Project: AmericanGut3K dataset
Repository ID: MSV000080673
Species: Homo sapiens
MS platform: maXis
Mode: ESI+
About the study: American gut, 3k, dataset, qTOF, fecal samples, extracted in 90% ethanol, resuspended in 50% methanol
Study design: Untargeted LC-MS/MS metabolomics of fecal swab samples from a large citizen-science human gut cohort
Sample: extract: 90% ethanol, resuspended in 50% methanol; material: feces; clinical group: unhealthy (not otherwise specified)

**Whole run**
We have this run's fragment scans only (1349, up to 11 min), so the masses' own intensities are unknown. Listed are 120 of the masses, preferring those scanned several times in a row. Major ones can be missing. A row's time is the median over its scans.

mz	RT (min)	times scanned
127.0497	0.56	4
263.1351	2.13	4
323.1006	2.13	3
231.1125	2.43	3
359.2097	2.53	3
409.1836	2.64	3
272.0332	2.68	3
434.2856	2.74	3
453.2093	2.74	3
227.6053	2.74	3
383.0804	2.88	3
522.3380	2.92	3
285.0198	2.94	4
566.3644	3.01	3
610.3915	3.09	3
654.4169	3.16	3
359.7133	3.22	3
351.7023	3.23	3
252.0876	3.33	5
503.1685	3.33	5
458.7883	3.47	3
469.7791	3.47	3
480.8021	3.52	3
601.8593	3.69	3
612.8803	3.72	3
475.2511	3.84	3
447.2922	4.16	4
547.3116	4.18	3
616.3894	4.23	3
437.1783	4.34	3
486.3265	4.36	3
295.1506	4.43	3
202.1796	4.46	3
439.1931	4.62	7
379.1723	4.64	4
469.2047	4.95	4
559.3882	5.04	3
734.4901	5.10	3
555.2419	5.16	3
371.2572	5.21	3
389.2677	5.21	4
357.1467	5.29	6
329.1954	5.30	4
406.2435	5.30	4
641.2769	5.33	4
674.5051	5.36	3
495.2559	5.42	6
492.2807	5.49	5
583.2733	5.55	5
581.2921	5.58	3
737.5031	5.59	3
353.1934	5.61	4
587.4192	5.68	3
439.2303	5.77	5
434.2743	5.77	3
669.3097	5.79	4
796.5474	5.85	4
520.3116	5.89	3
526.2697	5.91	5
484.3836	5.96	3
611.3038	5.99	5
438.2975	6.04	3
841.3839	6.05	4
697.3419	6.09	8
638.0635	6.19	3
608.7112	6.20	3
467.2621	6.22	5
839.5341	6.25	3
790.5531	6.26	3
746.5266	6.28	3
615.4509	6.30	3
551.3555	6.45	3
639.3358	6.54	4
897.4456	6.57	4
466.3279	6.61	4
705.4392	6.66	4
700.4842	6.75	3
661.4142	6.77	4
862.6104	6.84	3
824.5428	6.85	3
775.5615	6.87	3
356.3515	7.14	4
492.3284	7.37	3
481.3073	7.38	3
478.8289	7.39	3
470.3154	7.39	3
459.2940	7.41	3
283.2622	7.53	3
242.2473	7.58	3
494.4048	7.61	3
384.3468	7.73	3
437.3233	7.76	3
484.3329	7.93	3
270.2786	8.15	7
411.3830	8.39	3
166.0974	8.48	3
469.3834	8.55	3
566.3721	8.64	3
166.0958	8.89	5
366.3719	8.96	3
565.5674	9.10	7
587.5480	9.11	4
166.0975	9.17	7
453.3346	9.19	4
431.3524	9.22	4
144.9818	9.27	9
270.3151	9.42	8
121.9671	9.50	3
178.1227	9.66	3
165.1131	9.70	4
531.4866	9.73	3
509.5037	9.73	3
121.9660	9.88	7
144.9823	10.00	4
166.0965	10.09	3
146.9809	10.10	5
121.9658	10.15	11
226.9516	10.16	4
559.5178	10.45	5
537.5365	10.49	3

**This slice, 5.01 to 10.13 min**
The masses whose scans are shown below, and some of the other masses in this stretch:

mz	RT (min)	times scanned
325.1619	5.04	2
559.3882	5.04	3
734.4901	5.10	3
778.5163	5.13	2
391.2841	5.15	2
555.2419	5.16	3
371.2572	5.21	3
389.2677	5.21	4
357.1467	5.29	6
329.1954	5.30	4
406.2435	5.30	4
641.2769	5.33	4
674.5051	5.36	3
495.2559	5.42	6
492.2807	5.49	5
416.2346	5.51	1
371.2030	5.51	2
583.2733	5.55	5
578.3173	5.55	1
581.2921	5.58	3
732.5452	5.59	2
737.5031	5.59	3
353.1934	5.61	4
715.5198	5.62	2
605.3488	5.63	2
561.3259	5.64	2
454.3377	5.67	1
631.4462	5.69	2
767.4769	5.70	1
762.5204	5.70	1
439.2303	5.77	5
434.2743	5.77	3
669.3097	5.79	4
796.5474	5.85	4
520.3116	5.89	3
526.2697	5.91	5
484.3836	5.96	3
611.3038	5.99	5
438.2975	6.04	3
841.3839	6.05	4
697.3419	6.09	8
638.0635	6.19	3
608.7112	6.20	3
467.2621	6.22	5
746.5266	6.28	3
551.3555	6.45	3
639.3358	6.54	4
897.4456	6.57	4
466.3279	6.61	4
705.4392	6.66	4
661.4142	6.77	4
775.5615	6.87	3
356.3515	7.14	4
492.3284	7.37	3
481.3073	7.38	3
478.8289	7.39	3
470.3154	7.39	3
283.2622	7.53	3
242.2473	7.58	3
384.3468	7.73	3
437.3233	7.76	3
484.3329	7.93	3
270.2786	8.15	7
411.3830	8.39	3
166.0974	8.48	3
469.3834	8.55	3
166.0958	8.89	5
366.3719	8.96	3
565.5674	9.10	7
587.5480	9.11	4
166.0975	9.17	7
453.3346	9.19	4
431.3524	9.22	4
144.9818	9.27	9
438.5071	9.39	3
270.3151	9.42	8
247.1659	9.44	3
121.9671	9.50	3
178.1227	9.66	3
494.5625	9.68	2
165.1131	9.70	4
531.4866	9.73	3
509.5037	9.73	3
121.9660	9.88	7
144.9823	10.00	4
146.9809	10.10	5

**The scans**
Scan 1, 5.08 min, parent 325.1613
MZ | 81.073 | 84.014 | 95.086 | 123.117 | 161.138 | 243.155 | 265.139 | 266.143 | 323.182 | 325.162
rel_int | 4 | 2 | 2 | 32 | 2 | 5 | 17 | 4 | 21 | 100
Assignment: Likely formula C15H26O6 ([M+Na]+, ion C15H26NaO6+). (p = 0.95).
Ranked candidates for C15H26O6 [M+Na]+:
- 2,2-bis(acetyloxymethyl)heptyl acetate, CCCCCC(COC(C)=O)(COC(C)=O)COC(C)=O, p=0.08
- (3,6-diacetyloxy-2,4-dimethylheptyl) acetate, CC(=O)OCC(C)C(OC(C)=O)C(C)CC(C)OC(C)=O, p=0.08
- none of these, p=0.84
Fragment ions:
- m/z 123.117 C9H15+
- m/z 243.155 C11H24NaO4+
- m/z 265.139 C13H22NaO4+
- m/z 325.162 precursor

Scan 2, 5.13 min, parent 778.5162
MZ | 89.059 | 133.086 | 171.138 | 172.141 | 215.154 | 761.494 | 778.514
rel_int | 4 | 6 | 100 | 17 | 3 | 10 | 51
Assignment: Composition C36H76NO16+; not identified further. Another ion of the same compound would help confirm this. (p = 0.95).
Fragment ions:
- m/z 133.086 C6H13O3+
- m/z 171.138 C10H19O2+
- m/z 778.514 precursor

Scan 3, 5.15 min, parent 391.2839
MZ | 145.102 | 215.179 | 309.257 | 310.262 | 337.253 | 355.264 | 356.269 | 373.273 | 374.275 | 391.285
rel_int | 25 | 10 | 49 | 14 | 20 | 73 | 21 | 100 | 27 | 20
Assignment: [M+H]+ of C24H38O4. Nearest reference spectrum 12-Ketolithocholic acid, CC(CCC(=O)O)C1CCC2C3CCC4CC(O)CCC4(C)C3CC(=O)C12C; the fit is partial, so an isomer is as likely.
Fragment ions:
- m/z 215.179 C16H23+
- m/z 309.257 C23H33+
- m/z 337.253 C24H33O+
- m/z 355.264 C24H35O2+
- m/z 373.273 C24H37O3+
- m/z 391.285 precursor

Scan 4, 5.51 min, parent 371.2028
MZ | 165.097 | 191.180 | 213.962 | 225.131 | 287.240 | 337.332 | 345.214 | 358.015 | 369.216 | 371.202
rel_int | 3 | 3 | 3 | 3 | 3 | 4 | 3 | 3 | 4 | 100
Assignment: Tentative composition C17H32NaO7+. Another ion of the same compound would help confirm this.

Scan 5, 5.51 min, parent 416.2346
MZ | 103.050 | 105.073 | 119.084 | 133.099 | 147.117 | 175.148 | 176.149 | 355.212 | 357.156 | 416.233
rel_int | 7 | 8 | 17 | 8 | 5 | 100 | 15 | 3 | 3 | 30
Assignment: Tentatively Cc1cc(C(C)(C)C)cc(C)c1CN1CCN(c2ccc(S(N)(=O)=O)cc2)CC1 (C23H33N3O2S, [M+H]+). (p = 0.50).
Ranked candidates for C23H33N3O2S [M+H]+:
- Cc1cc(C(C)(C)C)cc(C)c1CN1CCN(c2ccc(S(N)(=O)=O)cc2)CC1, p=0.50
- none of these, p=0.50
Fragment ions:
- m/z 103.050 C3H7N2O2+
- m/z 105.073 C5H13S+
- m/z 119.084 C9H11+
- m/z 147.117 C11H15+
- m/z 175.148 C13H19+
- m/z 416.233 precursor

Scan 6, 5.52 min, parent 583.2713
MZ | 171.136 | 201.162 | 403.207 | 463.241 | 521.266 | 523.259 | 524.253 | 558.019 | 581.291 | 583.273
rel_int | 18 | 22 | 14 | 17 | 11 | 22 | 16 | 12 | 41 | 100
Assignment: Tentative composition C27H44NaO12+. A better scan would help confirm this.

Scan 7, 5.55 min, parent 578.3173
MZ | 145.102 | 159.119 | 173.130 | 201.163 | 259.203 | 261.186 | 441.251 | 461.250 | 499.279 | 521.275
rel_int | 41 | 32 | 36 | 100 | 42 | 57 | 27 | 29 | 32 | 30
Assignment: Tentative composition C27H48NO12+. (p = 0.60).
Fragment ions:
- m/z 145.102 C11H13+
- m/z 201.163 C15H21+
- m/z 261.186 C17H25O2+
- m/z 441.251 C26H35NO5+•
- m/z 461.250 C26H37O7+
- m/z 499.279 C25H41NO9+•

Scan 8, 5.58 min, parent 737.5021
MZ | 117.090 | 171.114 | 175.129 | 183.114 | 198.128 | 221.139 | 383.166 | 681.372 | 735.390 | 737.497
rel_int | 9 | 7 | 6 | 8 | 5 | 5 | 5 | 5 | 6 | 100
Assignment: Composition C36H74NaO13+; not identified further. Another ion of the same compound would help confirm this.

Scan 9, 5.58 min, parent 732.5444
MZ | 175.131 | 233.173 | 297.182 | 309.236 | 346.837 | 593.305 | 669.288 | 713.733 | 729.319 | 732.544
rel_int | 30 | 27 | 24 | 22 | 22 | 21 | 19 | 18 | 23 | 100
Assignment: Tentative composition C36H78NO13+. A better scan would help confirm this.

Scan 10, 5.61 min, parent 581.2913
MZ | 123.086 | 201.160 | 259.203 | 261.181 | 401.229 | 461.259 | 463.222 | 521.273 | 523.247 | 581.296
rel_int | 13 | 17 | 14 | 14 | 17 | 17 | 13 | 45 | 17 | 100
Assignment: Tentative composition C30H45O11+. A better scan would help confirm this.

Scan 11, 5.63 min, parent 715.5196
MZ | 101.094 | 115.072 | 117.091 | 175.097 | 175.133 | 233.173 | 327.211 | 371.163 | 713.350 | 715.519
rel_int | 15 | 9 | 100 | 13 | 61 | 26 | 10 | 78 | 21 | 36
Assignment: Tentatively PPG (12), CC(O)COC(C)COC(C)COC(C)COC(C)COC(C)COC(C)COC(C)COC(C)COC(C)COC(C)COC(C)CO or a related isomer (C36H74O13, [M+H]+). (p = 0.58). Likely class: Organooxygen compounds.
Ranked candidates for C36H74O13 [M+H]+:
- PPG (12), CC(O)COC(C)COC(C)COC(C)COC(C)COC(C)COC(C)COC(C)COC(C)COC(C)COC(C)COC(C)CO, p=0.43
- COCCOCCCOCCCOCCCOCCCOCCCOCCCOCCCOCCCOCCCOCCCOCCCO, p=0.11
- OCCCOCCCOCCCOCCCOCCCOCCCOCCCOCCCOCCCOCCCOCCCOCCCO, p=0.09
- COCCCOCCCOCC(CCOCCCOCCCO)(CCOCCCOCCCOCCCO)COCCCOCCCOC, p=0.04
- none of these, p=0.33
Fragment ions:
- m/z 117.091 C6H13O2+
- m/z 175.133 C9H19O3+
- m/z 233.173 C12H25O4+
- m/z 327.211 C25H27+
- m/z 715.519 precursor

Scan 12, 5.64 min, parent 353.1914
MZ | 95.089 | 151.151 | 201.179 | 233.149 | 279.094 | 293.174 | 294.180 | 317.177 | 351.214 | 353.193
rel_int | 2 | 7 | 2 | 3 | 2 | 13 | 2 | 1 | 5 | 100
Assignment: Tentative composition C17H30NaO6+. A better scan would help confirm this.

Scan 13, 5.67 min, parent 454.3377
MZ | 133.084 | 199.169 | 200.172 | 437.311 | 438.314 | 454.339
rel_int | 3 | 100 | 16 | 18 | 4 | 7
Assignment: Likely CCCCCCCCCC(=O)OCCOCCOCCOCCOCCOCCO (C22H44O8, [M+NH4]+). (p = 0.77).
Ranked candidates for C22H44O8 [M+NH4]+:
- CCCCCCCCCC(=O)OCCOCCOCCOCCOCCOCCO, p=0.77
- none of these, p=0.23
Fragment ions:
- m/z 199.169 C12H23O2+
- m/z 437.311 C22H45O8+
- m/z 454.339 precursor

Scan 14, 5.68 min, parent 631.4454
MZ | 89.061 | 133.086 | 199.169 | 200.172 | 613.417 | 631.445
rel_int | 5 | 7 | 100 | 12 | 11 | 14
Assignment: Fragments with one fitting formula: 133.086 C6H13O3+. Formula candidates: C40H59N2O4+, score 0.10; C34H63O10+, score 0.09.

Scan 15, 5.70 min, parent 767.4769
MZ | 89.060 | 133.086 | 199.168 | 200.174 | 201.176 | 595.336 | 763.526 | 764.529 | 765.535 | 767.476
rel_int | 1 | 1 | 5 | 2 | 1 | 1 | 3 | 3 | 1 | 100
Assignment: Tentatively CCCCCCCCCC(=O)OCCOCCOCCOCCOCCOCCOCCOCCOCCOCCOCCOCCOCCO (C36H72O15, [M+Na]+).

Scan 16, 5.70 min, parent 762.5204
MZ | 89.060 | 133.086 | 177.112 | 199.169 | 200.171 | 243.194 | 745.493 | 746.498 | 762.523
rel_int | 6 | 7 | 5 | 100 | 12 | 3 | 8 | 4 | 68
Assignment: Appears at about the same time as scan 15, and the two masses fit one molecule, C36H72O15, as [M+Na]+ there and [M+NH4]+ here. Likely CCCCCCCCCC(=O)OCCOCCOCCOCCOCCOCCOCCOCCOCCOCCOCCOCCOCCO (C36H72O15, [M+NH4]+). (p = 0.72).
Ranked candidates for C36H72O15 [M+NH4]+:
- CCCCCCCCCC(=O)OCCOCCOCCOCCOCCOCCOCCOCCOCCOCCOCCOCCOCCO, p=0.72
- none of these, p=0.28
Fragment ions:
- m/z 89.060 C4H9O2+
- m/z 133.086 C6H13O3+
- m/z 177.112 C8H17O4+
- m/z 199.169 C12H23O2+
- m/z 745.493 C36H73O15+
- m/z 762.523 precursor

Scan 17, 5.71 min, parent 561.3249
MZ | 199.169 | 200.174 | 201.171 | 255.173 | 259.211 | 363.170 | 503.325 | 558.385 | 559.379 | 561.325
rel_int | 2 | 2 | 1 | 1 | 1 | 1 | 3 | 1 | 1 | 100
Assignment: Composition C26H50NaO11+; not identified further. A better scan would help confirm this.

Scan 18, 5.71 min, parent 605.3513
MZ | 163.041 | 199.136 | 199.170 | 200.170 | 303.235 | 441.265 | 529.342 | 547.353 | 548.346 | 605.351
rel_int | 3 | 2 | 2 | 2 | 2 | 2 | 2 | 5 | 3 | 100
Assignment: Tentative composition C28H54NaO12+. A better scan would help confirm this.

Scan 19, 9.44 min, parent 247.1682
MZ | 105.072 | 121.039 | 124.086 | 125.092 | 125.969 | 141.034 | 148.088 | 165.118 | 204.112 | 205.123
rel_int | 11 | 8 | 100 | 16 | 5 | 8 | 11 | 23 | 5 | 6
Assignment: Tentative composition C12H19N6+. A better scan would help confirm this. (p = 0.76).
Fragment ions:
- m/z 124.086 C6H10N3+

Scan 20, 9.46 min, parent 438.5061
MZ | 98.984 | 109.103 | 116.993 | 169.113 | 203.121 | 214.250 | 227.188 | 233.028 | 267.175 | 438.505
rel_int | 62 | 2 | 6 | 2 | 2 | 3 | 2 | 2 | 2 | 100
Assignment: Likely inorganic or metal-containing ion. (p = 0.80)

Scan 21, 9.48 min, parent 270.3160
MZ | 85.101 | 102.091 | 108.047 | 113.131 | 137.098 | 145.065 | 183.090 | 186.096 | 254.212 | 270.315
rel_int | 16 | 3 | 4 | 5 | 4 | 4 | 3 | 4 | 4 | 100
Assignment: Composition C18H40N+; not identified further.

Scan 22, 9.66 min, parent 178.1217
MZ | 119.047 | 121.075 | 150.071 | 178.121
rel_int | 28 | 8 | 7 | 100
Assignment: Composition C11H16NO+; not identified further. A better scan would help confirm this.

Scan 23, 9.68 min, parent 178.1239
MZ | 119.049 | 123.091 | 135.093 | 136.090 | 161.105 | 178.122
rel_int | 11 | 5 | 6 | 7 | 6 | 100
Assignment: Tentative composition C11H16NO+. A better scan would help confirm this.

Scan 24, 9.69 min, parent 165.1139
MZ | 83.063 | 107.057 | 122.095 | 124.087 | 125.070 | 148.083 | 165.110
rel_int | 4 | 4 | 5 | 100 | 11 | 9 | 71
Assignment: Formula candidates: C8H13N4+, score 0.09.

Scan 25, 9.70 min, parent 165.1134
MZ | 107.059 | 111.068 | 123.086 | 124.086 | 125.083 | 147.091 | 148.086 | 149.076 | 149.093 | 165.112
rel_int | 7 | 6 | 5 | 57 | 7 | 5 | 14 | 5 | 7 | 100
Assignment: Composition C8H13N4+; not identified further. A better scan would help confirm this. (p = 0.96).
Fragment ions:
- m/z 107.059 C6H7N2+
- m/z 124.086 C6H10N3+
- m/z 148.086 C8H10N3+
- m/z 149.093 C8H11N3+•
- m/z 165.112 precursor

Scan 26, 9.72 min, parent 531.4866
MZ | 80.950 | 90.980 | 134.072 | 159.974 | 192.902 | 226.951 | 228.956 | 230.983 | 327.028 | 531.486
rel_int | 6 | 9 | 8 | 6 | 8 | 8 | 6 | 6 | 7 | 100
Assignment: Tentative composition C32H64N2NaO2+. Another ion of the same compound would help confirm this.

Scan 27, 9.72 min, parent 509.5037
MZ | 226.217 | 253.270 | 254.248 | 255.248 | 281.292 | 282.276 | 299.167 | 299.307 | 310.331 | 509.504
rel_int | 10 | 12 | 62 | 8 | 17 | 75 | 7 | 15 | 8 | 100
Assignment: Tentative composition C32H65N2O2+. A better scan would help confirm this.

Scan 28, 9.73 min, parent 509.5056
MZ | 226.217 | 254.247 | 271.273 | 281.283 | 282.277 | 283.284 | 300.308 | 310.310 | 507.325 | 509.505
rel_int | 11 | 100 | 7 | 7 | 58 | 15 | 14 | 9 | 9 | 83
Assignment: Tentative composition C32H65N2O2+. A better scan would help confirm this. (p = 0.77).
Ranked candidates for C32H64N2O2 [M+H]+:
- N-[2-(tetradecanoylamino)ethyl]hexadecanamide, CCCCCCCCCCCCCCCC(=O)NCCNC(=O)CCCCCCCCCCCCC, p=0.11
- N-[4-(tetradecanoylamino)butyl]tetradecanamide, CCCCCCCCCCCCCC(=O)NCCCCNC(=O)CCCCCCCCCCCCC, p=0.03
- none of these, p=0.86
Fragment ions:
- m/z 226.217 C14H28NO+
- m/z 254.247 C16H32NO+
- m/z 271.273 C16H35N2O+
- m/z 281.283 C19H37O+
- m/z 282.277 C18H36NO+
- m/z 310.310 C20H40NO+
- m/z 509.505 precursor

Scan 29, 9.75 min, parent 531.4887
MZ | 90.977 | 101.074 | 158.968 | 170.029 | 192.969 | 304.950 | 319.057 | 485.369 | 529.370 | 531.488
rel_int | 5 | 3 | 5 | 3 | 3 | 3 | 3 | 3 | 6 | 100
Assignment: Tentative composition C32H64N2NaO2+. Another ion of the same compound would help confirm this.

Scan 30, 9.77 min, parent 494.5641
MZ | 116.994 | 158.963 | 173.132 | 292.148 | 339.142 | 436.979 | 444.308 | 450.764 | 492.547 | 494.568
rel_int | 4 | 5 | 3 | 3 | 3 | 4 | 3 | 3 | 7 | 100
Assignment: Tentative composition C34H72N+. A better scan would help confirm this.

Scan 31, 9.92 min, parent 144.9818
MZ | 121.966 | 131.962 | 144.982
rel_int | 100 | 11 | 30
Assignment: Likely inorganic or metal-containing ion. (p = 0.80)

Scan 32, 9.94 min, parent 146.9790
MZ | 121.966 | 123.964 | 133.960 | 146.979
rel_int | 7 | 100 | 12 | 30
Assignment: Likely inorganic or metal-containing ion. (p = 0.80)

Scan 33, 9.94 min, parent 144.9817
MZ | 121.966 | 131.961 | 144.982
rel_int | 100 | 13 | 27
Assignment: Likely inorganic or metal-containing ion. (p = 0.80)

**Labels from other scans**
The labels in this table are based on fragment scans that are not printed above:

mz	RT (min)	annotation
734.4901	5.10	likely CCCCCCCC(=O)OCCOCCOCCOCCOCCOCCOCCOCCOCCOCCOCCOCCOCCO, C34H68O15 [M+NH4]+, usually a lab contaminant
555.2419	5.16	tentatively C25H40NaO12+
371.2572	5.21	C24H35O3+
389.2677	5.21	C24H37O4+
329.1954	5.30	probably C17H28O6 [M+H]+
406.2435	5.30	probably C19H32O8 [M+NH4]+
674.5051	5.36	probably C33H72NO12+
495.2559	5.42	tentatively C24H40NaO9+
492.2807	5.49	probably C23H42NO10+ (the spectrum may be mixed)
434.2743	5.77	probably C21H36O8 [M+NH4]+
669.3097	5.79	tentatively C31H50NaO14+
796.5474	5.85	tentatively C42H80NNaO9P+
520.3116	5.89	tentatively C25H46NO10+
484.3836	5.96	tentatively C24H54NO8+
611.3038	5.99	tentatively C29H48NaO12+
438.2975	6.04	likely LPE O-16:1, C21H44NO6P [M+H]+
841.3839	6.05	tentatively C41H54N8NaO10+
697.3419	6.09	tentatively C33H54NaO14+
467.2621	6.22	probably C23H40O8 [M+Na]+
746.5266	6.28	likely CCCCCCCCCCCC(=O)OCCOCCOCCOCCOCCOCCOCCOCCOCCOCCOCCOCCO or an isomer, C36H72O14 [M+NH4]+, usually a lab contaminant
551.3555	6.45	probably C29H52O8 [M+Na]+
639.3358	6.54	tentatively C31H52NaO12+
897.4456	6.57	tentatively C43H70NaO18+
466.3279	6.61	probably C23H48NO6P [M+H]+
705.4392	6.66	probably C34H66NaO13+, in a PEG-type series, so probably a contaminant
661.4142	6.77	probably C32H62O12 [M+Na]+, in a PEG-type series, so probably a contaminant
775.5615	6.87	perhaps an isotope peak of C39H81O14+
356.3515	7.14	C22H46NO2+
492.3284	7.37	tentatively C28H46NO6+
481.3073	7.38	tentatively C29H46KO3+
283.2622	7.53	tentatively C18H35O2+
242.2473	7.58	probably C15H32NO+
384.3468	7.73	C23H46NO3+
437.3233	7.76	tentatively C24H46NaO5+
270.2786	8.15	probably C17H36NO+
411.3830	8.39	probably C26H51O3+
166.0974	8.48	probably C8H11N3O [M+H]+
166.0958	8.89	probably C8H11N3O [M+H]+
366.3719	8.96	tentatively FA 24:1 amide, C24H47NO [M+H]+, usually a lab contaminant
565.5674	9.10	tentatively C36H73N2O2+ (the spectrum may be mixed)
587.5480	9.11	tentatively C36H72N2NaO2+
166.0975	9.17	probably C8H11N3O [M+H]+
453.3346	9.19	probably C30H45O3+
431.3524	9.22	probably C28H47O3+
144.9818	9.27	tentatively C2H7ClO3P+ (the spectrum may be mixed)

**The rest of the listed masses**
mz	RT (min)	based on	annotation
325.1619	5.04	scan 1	probably C15H26O6 [M+Na]+
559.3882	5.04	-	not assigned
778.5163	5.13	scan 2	probably C36H76NO16+
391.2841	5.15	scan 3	tentatively 12-Ketolithocholic acid or an isomer, C24H38O4 [M+H]+
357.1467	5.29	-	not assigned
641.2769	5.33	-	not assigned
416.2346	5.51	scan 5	tentatively Cc1cc(C(C)(C)C)cc(C)c1CN1CCN(c2ccc(S(N)(=O)=O)cc2)CC1, C23H33N3O2S [M+H]+
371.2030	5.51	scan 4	tentatively C17H32NaO7+
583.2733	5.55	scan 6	tentatively C27H44NaO12+
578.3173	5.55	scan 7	tentatively C27H48NO12+
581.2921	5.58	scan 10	tentatively C30H45O11+
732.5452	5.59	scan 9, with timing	probably [M+NH4]+ of the molecule that gives 715.5198 (tentatively PPG (12) or an isomer), usually a lab contaminant
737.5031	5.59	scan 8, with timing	probably [M+Na]+ of the molecule that gives 715.5198 (tentatively PPG (12) or an isomer), usually a lab contaminant
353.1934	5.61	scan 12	tentatively C17H30NaO6+
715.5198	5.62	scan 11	tentatively PPG (12) or an isomer, C36H74O13 [M+H]+, usually a lab contaminant
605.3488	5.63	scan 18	tentatively C28H54NaO12+, in a PEG-type series, so probably a contaminant
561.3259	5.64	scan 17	probably C26H50NaO11+, in a PEG-type series, so probably a contaminant
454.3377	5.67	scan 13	likely CCCCCCCCCC(=O)OCCOCCOCCOCCOCCOCCO, C22H44O8 [M+NH4]+, usually a lab contaminant
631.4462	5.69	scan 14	not assigned
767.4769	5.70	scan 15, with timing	probably [M+Na]+ of the molecule that gives 762.5204 (C36H72O15), usually a lab contaminant
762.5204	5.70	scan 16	likely CCCCCCCCCC(=O)OCCOCCOCCOCCOCCOCCOCCOCCOCCOCCOCCOCCOCCO, C36H72O15 [M+NH4]+, usually a lab contaminant
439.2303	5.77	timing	probably [M+Na]+ of the molecule that gives 434.2743 (C21H36O8)
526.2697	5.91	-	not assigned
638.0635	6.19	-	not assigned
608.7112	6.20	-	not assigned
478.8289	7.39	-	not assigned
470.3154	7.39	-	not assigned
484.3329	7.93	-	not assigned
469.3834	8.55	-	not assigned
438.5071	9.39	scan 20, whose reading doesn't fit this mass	not assigned
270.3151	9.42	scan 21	probably C18H40N+
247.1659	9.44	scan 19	tentatively C12H19N6+
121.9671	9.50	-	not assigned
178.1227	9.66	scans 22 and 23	probably C11H16NO+
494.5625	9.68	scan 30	tentatively C34H72N+
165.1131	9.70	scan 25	probably C8H13N4+
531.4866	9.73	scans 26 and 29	tentatively C32H64N2NaO2+
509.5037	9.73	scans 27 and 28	tentatively C32H65N2O2+
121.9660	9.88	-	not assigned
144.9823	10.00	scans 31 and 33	probably an inorganic or metal-containing ion
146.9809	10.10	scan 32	probably an inorganic or metal-containing ion

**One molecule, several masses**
- At 5.62 min, 3 masses probably come from one molecule, tentatively PPG (12) or an isomer (C36H74O13), usually a lab contaminant: 715.5198 [M+H]+, 737.5031 [M+Na]+ and 732.5452 [M+NH4]+.
- At 5.70 min, 2 masses probably come from one molecule, likely CCCCCCCCCC(=O)OCCOCCOCCOCCOCCOCCOCCOCCOCCOCCOCCOCCOCCO (C36H72O15), usually a lab contaminant: 762.5204 [M+NH4]+ and 767.4769 [M+Na]+.
- At 5.77 min, 2 masses probably come from one molecule, C21H36O8: 434.2743 [M+NH4]+ and 439.2303 [M+Na]+.